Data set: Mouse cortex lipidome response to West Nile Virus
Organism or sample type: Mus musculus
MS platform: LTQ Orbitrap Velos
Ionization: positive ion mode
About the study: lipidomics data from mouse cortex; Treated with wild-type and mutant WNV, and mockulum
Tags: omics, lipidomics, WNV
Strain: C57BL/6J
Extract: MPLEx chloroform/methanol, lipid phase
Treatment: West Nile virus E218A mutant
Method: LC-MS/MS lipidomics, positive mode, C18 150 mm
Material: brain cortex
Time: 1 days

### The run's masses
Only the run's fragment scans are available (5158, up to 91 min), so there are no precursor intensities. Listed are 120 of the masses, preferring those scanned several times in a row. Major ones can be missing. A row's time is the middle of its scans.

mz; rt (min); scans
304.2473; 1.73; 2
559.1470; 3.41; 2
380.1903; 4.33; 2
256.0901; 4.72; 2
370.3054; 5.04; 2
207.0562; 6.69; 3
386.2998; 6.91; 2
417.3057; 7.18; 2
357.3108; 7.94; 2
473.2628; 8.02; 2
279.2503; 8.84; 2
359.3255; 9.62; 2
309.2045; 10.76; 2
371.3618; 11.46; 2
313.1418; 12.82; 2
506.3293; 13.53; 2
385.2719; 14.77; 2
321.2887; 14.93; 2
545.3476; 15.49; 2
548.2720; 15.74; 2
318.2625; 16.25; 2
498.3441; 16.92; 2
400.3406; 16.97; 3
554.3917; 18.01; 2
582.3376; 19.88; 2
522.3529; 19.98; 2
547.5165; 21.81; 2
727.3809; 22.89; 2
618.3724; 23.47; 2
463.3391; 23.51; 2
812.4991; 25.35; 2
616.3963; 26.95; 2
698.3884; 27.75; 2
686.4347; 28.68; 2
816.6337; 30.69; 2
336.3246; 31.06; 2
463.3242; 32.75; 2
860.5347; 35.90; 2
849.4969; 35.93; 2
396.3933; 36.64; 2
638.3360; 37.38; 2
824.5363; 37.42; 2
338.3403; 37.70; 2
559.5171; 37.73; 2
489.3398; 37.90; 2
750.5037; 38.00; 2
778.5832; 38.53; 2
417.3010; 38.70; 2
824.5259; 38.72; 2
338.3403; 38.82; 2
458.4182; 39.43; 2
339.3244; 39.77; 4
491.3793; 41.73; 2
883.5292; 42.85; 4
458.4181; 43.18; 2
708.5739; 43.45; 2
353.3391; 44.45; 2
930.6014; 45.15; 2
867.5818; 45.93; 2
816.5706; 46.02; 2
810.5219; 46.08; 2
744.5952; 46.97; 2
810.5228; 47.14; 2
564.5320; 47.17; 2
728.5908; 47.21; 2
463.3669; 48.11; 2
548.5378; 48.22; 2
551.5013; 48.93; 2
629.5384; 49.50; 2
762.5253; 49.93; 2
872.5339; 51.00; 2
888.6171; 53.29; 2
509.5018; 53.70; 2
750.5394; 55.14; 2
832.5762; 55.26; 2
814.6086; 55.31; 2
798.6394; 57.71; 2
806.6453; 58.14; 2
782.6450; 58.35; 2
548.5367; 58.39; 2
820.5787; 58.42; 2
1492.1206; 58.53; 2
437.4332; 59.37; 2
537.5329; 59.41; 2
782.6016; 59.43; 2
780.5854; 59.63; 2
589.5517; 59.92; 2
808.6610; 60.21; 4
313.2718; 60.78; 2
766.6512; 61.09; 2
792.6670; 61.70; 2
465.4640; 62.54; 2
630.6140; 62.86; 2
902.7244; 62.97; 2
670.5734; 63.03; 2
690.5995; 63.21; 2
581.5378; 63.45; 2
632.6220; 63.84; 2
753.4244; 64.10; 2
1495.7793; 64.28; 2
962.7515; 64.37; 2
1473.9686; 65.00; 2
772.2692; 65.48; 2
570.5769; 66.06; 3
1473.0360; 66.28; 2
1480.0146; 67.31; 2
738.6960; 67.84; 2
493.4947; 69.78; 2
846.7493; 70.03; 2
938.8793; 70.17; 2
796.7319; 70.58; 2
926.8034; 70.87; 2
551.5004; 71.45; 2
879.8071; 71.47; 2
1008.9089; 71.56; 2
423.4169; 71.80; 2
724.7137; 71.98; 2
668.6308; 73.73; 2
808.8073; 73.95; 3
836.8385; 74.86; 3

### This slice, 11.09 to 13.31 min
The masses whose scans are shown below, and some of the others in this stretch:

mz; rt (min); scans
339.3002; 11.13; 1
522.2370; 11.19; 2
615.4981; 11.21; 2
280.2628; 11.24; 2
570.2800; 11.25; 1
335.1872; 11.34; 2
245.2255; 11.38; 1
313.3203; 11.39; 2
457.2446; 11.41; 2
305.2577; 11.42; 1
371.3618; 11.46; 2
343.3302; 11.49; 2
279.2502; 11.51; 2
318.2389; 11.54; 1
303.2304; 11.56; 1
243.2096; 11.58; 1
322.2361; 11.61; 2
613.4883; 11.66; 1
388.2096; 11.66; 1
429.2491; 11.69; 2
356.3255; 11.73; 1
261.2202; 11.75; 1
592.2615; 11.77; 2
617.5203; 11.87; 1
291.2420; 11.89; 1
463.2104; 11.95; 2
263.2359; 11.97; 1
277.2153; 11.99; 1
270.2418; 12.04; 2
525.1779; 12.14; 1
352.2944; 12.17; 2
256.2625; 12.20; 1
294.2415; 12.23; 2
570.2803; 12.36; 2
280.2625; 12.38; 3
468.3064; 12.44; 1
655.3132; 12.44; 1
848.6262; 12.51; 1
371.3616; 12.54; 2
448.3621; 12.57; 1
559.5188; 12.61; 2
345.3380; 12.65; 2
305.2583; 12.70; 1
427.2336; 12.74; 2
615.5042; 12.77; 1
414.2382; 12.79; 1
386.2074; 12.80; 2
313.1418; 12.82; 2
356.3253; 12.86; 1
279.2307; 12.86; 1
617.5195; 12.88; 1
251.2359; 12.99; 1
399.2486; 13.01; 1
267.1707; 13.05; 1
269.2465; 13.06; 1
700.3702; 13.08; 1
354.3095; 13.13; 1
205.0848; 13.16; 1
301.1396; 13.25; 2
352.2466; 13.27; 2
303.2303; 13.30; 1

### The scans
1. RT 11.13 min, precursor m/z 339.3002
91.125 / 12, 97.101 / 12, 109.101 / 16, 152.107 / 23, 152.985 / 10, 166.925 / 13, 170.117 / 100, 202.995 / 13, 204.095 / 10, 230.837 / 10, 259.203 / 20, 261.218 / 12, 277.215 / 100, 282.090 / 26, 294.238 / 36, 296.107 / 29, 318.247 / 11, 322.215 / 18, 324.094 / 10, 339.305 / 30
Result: By mass alone: 152.107 C9H14NO+, 109.101 C8H13+, 97.101 C7H13+. No formula scored well. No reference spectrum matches.

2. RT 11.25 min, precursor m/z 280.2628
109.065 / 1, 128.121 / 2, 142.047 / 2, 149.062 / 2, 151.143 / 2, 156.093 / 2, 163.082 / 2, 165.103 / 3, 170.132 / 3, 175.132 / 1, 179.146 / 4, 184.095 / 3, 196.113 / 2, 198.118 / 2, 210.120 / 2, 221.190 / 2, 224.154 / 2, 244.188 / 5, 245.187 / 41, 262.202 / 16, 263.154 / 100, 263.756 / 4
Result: Composition C18H34NO+; not identified further. A better scan would help confirm this. Some main peaks are unassigned, so the spectrum may be mixed.

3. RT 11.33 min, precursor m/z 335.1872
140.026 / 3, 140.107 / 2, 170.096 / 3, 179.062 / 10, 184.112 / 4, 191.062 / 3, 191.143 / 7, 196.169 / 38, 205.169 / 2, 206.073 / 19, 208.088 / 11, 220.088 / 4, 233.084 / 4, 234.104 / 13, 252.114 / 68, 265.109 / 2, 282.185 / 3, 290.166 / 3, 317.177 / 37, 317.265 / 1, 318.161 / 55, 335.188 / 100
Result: Ion C19H28ClN2O+, likely [M+H]+ of C19H27ClN2O; structure open. Estimated probability 0.88.
Assigned peaks:
140.026 C7H7ClN+
170.096 C12H12N+
179.062 C11H12Cl+
184.112 C13H14N+
191.062 C12H12Cl+
191.143 C13H19O+
196.169 C12H22NO+
206.073 C12H13ClN+
208.088 C12H15ClN+
220.088 C13H15ClN+
233.084 C13H14ClN2+
234.104 C14H17ClN+
252.114 C14H19ClNO+
317.177 C19H26ClN2+
318.161 C19H25ClNO+
335.188 C19H28ClN2O+ (precursor)

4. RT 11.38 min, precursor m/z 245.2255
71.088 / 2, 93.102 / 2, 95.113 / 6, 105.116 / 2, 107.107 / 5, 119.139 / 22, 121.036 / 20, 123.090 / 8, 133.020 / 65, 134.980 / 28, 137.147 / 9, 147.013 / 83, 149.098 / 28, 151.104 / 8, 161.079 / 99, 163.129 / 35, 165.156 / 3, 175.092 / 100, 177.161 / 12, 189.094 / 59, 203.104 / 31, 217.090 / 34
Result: Composition C18H29+; not identified further. A better scan would help confirm this. Some main peaks are unassigned, so the spectrum may be mixed.

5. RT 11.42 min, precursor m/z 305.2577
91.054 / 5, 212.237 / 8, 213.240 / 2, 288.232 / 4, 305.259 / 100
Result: Composition C19H33N2O+; not identified further. Estimated probability 0.99.
Assigned peaks:
91.054 C7H7+
212.237 C14H30N+
288.232 C19H30NO+
305.259 C19H33N2O+ (precursor)

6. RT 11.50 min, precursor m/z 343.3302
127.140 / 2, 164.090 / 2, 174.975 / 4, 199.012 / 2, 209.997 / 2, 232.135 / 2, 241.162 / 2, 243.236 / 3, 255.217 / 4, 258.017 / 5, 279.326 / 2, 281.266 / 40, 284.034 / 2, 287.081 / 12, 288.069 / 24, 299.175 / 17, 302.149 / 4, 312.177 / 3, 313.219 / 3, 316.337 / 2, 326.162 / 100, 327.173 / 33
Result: Best ion formula, uncertain: C20H43N2O2+. A better scan would help confirm this. Some main peaks are unassigned, so the spectrum may be mixed.

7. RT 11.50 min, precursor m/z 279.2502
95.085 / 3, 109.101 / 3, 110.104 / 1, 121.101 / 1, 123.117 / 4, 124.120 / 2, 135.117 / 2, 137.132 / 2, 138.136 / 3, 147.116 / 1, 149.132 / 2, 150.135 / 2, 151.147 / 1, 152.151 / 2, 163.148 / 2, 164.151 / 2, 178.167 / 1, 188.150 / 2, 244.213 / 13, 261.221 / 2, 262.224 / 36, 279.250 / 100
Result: Best ion formula, uncertain: C18H32NO+. What was isolated is the M+1 isotope of that ion.

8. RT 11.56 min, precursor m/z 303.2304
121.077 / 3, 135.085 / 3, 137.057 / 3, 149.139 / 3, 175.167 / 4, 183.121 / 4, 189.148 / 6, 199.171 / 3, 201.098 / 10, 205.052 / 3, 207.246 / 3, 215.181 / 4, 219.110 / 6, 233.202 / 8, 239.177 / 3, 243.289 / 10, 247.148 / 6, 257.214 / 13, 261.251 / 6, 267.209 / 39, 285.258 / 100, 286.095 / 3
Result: Best ion formula, uncertain: C20H31O2+. Some main peaks are unassigned, so the spectrum may be mixed.

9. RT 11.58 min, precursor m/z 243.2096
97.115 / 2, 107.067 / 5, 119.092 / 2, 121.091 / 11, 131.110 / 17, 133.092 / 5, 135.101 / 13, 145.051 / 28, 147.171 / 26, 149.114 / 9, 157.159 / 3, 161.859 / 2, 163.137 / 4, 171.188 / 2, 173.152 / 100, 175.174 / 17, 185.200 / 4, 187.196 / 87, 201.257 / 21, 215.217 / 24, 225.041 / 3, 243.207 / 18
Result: Composition C18H27+; not identified further. This ion alone may not settle the call. Some main peaks are unassigned, so the spectrum may be mixed.

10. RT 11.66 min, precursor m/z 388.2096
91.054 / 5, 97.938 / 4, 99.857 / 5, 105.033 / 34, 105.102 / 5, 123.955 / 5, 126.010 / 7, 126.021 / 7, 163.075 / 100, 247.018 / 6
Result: Composition C22H30NO5+; not identified further. Estimated probability 0.96.
Assigned peaks:
91.054 C7H7+
105.033 C7H5O+
163.075 C10H11O2+

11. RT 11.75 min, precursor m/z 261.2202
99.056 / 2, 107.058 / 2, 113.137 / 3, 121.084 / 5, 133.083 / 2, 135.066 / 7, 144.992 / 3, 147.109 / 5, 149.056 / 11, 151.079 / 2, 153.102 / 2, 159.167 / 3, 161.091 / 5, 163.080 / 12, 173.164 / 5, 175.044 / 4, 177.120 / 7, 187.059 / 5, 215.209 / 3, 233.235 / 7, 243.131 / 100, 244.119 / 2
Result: Composition C18H29O+; not identified further. A better scan would help confirm this. Some main peaks are unassigned, so the spectrum may be mixed.

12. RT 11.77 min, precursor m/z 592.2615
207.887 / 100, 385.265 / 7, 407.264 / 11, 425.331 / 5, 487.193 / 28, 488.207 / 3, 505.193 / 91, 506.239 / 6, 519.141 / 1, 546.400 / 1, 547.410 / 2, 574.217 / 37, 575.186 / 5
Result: Composition C28H44NNaO9P+; not identified further. A better scan would help confirm this. Some main peaks are unassigned, so the spectrum may be mixed.

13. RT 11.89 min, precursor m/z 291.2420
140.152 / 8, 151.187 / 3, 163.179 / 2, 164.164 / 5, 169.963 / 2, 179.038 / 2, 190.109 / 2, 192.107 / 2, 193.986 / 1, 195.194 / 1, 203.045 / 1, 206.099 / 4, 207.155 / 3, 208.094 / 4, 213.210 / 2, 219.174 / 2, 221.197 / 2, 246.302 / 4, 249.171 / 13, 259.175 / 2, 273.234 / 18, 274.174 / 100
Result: Best ion formula, uncertain: C18H31N2O+. A better scan would help confirm this. Some main peaks are unassigned, so the spectrum may be mixed.

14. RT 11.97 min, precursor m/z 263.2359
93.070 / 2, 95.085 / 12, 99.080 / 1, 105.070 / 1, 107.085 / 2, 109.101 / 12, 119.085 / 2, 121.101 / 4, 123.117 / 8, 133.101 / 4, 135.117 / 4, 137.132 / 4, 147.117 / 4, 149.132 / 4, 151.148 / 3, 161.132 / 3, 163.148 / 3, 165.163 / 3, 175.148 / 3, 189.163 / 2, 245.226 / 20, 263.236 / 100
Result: Composition C18H31O+; not identified further. Estimated probability 1.00. Class: Fatty Acyls.
Assigned peaks:
93.070 C7H9+
95.085 C7H11+
99.080 C6H11O+
105.070 C8H9+
107.085 C8H11+
109.101 C8H13+
119.085 C9H11+
121.101 C9H13+
123.117 C9H15+
133.101 C10H13+
135.117 C10H15+
137.132 C10H17+
147.117 C11H15+
149.132 C11H17+
151.148 C11H19+
161.132 C12H17+
163.148 C12H19+
165.163 C12H21+
175.148 C13H19+
189.163 C14H21+
245.226 C18H29+
263.236 C18H31O+ (precursor)

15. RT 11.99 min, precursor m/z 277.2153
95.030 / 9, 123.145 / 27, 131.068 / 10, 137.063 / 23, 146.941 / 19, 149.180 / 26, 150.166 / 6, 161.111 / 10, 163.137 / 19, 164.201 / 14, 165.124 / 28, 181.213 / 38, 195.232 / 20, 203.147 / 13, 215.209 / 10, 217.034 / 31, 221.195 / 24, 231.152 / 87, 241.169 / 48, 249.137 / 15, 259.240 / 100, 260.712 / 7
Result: Best ion formula, uncertain: C18H29O2+. A better scan would help confirm this. Some main peaks are unassigned, so the spectrum may be mixed.

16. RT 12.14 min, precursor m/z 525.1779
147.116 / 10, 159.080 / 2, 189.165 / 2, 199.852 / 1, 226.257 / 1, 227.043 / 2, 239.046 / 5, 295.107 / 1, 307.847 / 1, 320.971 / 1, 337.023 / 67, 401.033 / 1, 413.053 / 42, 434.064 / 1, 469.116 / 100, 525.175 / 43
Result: Best ion formula, uncertain: C25H35O8P2+. Estimated probability 0.67.
Possible structures for C25H34O8P2 [M+H]+ (probability):
CC(C)(C)c1ccc(OP2(=O)OCC3(COP(=O)(Oc4ccccc4)OC3)CO2)c(C(C)(C)C)c1 (in silico), p=0.13
none of these, p=0.87
Assigned peaks:
147.116 C11H15+
239.046 C11H12O4P+
337.023 C11H15O8P2+
413.053 C17H19O8P2+
469.116 C21H27O8P2+
525.175 C25H35O8P2+ (precursor)

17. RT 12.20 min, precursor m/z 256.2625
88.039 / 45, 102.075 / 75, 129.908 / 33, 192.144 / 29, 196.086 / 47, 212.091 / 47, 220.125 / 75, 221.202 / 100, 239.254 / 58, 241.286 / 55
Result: Best ion formula, uncertain: C16H34NO+. A better scan would help confirm this.

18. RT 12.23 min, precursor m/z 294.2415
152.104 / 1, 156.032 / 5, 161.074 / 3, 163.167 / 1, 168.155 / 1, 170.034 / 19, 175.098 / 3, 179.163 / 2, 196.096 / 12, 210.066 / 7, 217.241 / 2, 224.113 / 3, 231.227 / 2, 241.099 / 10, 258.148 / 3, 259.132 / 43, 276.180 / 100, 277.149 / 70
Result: Composition C18H32NO2+; not identified further. A better scan would help confirm this. Some main peaks are unassigned, so the spectrum may be mixed.

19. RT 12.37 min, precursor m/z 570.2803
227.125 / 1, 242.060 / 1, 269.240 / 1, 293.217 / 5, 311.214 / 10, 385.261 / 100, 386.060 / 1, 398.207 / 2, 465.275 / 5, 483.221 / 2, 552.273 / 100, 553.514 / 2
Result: A weak lead: LPS 22:6, C28H44NO9P, [M+H]+. A better scan would help confirm this. Estimated probability 0.58.
Assigned peaks:
385.261 C24H35NO3+•
465.275 C26H42O5P+
552.273 C28H43NO8P+

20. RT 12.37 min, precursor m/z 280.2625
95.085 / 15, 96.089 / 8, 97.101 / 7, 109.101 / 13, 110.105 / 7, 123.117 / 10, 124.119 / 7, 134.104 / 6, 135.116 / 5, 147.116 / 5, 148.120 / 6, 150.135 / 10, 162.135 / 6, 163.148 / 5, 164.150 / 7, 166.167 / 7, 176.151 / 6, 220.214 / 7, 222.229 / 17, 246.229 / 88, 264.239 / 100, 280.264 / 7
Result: Composition C18H34NO+; not identified further. A better scan would help confirm this. Some main peaks are unassigned, so the spectrum may be mixed.

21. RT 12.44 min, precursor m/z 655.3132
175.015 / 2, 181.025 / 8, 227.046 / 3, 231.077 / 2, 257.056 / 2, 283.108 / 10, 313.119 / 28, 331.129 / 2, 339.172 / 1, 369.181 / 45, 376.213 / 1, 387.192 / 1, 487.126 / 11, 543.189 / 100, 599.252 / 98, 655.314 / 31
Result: Neutral losses: C4H8 to 599.252. Formula candidates: C40H44N2NaO5+, score 0.21. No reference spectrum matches.

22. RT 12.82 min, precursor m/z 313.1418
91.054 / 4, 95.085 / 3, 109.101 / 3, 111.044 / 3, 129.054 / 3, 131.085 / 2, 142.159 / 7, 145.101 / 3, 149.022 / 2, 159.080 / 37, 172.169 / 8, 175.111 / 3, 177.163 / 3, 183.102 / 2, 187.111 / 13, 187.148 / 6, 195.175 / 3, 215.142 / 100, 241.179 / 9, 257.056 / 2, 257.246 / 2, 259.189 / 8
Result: Best ion formula, uncertain: C19H21O4+. Estimated probability 0.60.
Assigned peaks:
159.080 C11H11O+
187.111 C13H15O+
215.142 C15H19O+

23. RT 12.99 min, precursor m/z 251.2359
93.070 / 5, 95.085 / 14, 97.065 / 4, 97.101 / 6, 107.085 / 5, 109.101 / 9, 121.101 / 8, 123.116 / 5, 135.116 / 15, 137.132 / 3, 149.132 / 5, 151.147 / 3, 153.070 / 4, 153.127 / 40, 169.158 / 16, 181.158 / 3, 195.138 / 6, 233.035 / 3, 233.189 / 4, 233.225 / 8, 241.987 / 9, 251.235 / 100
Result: Composition C17H31O+; not identified further. Estimated probability 1.00.
Assigned peaks:
93.070 C7H9+
95.085 C7H11+
97.065 C6H9O+
97.101 C7H13+
107.085 C8H11+
109.101 C8H13+
121.101 C9H13+
123.116 C9H15+
135.116 C10H15+
137.132 C10H17+
149.132 C11H17+
151.147 C11H19+
153.127 C10H17O+
169.158 C11H21O+
181.158 C12H21O+
233.225 C17H29+
251.235 C17H31O+ (precursor)

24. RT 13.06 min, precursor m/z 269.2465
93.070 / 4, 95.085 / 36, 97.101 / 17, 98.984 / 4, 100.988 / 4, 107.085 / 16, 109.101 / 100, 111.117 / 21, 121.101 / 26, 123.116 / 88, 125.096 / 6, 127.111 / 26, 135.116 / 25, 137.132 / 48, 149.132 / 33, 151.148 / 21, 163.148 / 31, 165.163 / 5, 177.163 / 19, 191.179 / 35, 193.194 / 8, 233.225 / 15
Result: Ion C17H33O2+, likely [M+H]+ of C17H32O2; structure open. Estimated probability 0.84.
Assigned peaks:
95.085 C7H11+
97.101 C7H13+
107.085 C8H11+
109.101 C8H13+
111.117 C8H15+
121.101 C9H13+
123.116 C9H15+
125.096 C8H13O+
127.111 C8H15O+
135.116 C10H15+
137.132 C10H17+
151.148 C11H19+
165.163 C12H21+
191.179 C14H23+
193.194 C14H25+
233.225 C17H29+

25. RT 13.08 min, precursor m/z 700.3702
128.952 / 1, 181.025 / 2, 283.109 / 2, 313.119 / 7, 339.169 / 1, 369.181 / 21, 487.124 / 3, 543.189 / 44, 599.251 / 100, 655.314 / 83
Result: Neutral losses: C2H7N to 655.314. Formula candidates: C42H49F3N3O3+, score 0.84. Top candidate: [M+H]+ of C42H48F3N3O3. Under C42H49F3N3O3+: fragment formulas: 655.314 C40H42F3N2O3+, 599.251 C36H34F3N2O3+, 543.189 C32H26F3N2O3+, 369.181 C24H24F3+, 313.119 C20H16F3+. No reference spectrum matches.

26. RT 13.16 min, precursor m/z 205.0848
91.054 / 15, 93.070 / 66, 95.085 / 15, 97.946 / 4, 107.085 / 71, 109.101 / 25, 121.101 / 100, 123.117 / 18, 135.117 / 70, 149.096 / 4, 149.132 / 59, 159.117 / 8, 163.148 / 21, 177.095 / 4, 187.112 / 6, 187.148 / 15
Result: Composition C12H13O3+; not identified further. Estimated probability 0.97.
Assigned peaks:
91.054 C7H7+
93.070 C7H9+
107.085 C8H11+
121.101 C9H13+
149.096 C10H13O+

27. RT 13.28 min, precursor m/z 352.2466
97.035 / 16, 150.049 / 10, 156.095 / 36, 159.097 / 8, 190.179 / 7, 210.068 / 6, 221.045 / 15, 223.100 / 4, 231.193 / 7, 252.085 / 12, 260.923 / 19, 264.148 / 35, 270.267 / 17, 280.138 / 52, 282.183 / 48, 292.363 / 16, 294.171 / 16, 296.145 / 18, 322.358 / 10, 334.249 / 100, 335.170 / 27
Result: Best ion formula, uncertain: C20H34NO4+. A better scan would help confirm this.

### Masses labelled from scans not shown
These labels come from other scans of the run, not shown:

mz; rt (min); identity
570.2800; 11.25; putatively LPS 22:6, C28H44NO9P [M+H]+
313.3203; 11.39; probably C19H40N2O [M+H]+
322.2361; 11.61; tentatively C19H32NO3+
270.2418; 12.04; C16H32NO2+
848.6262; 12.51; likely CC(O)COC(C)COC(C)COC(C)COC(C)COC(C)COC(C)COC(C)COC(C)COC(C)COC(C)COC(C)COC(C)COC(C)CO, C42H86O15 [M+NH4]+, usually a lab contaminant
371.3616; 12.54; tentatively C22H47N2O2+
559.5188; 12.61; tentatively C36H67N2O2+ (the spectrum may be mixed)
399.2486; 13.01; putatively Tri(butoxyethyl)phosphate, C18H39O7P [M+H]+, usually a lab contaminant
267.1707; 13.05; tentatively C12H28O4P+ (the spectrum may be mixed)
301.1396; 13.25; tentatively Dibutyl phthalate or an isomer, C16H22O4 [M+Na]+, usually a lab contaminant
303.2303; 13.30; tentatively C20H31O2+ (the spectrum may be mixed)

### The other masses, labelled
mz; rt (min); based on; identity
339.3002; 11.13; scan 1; unknown
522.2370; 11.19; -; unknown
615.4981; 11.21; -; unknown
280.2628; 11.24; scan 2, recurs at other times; probably C18H34NO+ (the spectrum may be mixed) (perhaps background, or a peak's tail)
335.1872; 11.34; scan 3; probably C19H27ClN2O [M+H]+
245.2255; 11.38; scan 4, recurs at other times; probably C18H29+ (the spectrum may be mixed) (perhaps background, or a peak's tail)
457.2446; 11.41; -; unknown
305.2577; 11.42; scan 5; C19H33N2O+
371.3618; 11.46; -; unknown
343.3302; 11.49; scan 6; tentatively C20H43N2O2+ (the spectrum may be mixed)
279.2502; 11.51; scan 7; perhaps an isotope peak of C18H32NO+
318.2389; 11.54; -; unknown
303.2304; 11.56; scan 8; tentatively C20H31O2+ (the spectrum may be mixed)
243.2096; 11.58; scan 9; probably C18H27+ (the spectrum may be mixed)
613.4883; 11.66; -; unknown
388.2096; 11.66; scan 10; C22H30NO5+
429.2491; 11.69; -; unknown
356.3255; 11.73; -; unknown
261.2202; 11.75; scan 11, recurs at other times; probably C18H29O+ (the spectrum may be mixed) (perhaps background, or a peak's tail)
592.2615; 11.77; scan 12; probably C28H44NNaO9P+ (the spectrum may be mixed)
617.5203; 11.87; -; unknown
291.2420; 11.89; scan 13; tentatively C18H31N2O+ (the spectrum may be mixed)
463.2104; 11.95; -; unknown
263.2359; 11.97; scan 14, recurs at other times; C18H31O+ (perhaps background, or a peak's tail)
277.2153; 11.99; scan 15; tentatively C18H29O2+ (the spectrum may be mixed)
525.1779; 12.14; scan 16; tentatively C25H35O8P2+
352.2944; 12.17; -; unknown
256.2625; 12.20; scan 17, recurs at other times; tentatively C16H34NO+ (perhaps background, or a peak's tail)
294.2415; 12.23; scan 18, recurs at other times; probably C18H32NO2+ (the spectrum may be mixed) (perhaps background, or a peak's tail)
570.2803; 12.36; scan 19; tentatively LPS 22:6, C28H44NO9P [M+H]+
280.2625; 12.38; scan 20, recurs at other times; probably C18H34NO+ (the spectrum may be mixed) (perhaps background, or a peak's tail)
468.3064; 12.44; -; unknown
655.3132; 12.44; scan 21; unknown
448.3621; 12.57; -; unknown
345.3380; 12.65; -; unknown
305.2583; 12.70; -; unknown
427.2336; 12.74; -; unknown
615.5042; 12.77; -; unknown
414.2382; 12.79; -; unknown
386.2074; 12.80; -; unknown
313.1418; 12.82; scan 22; tentatively C19H21O4+
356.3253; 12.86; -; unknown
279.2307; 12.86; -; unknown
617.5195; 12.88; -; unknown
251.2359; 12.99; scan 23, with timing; probably [M+H-H2O]+ of the molecule that gives 269.2465 (C17H32O2)
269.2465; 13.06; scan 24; probably C17H32O2 [M+H]+
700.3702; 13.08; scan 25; unknown
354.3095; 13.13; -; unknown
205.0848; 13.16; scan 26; C12H13O3+
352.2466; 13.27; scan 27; tentatively C20H34NO4+

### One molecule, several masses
- At 13.06 min, 2 masses probably come from one molecule, C17H32O2: 269.2465 [M+H]+ and 251.2359 [M+H-H2O]+.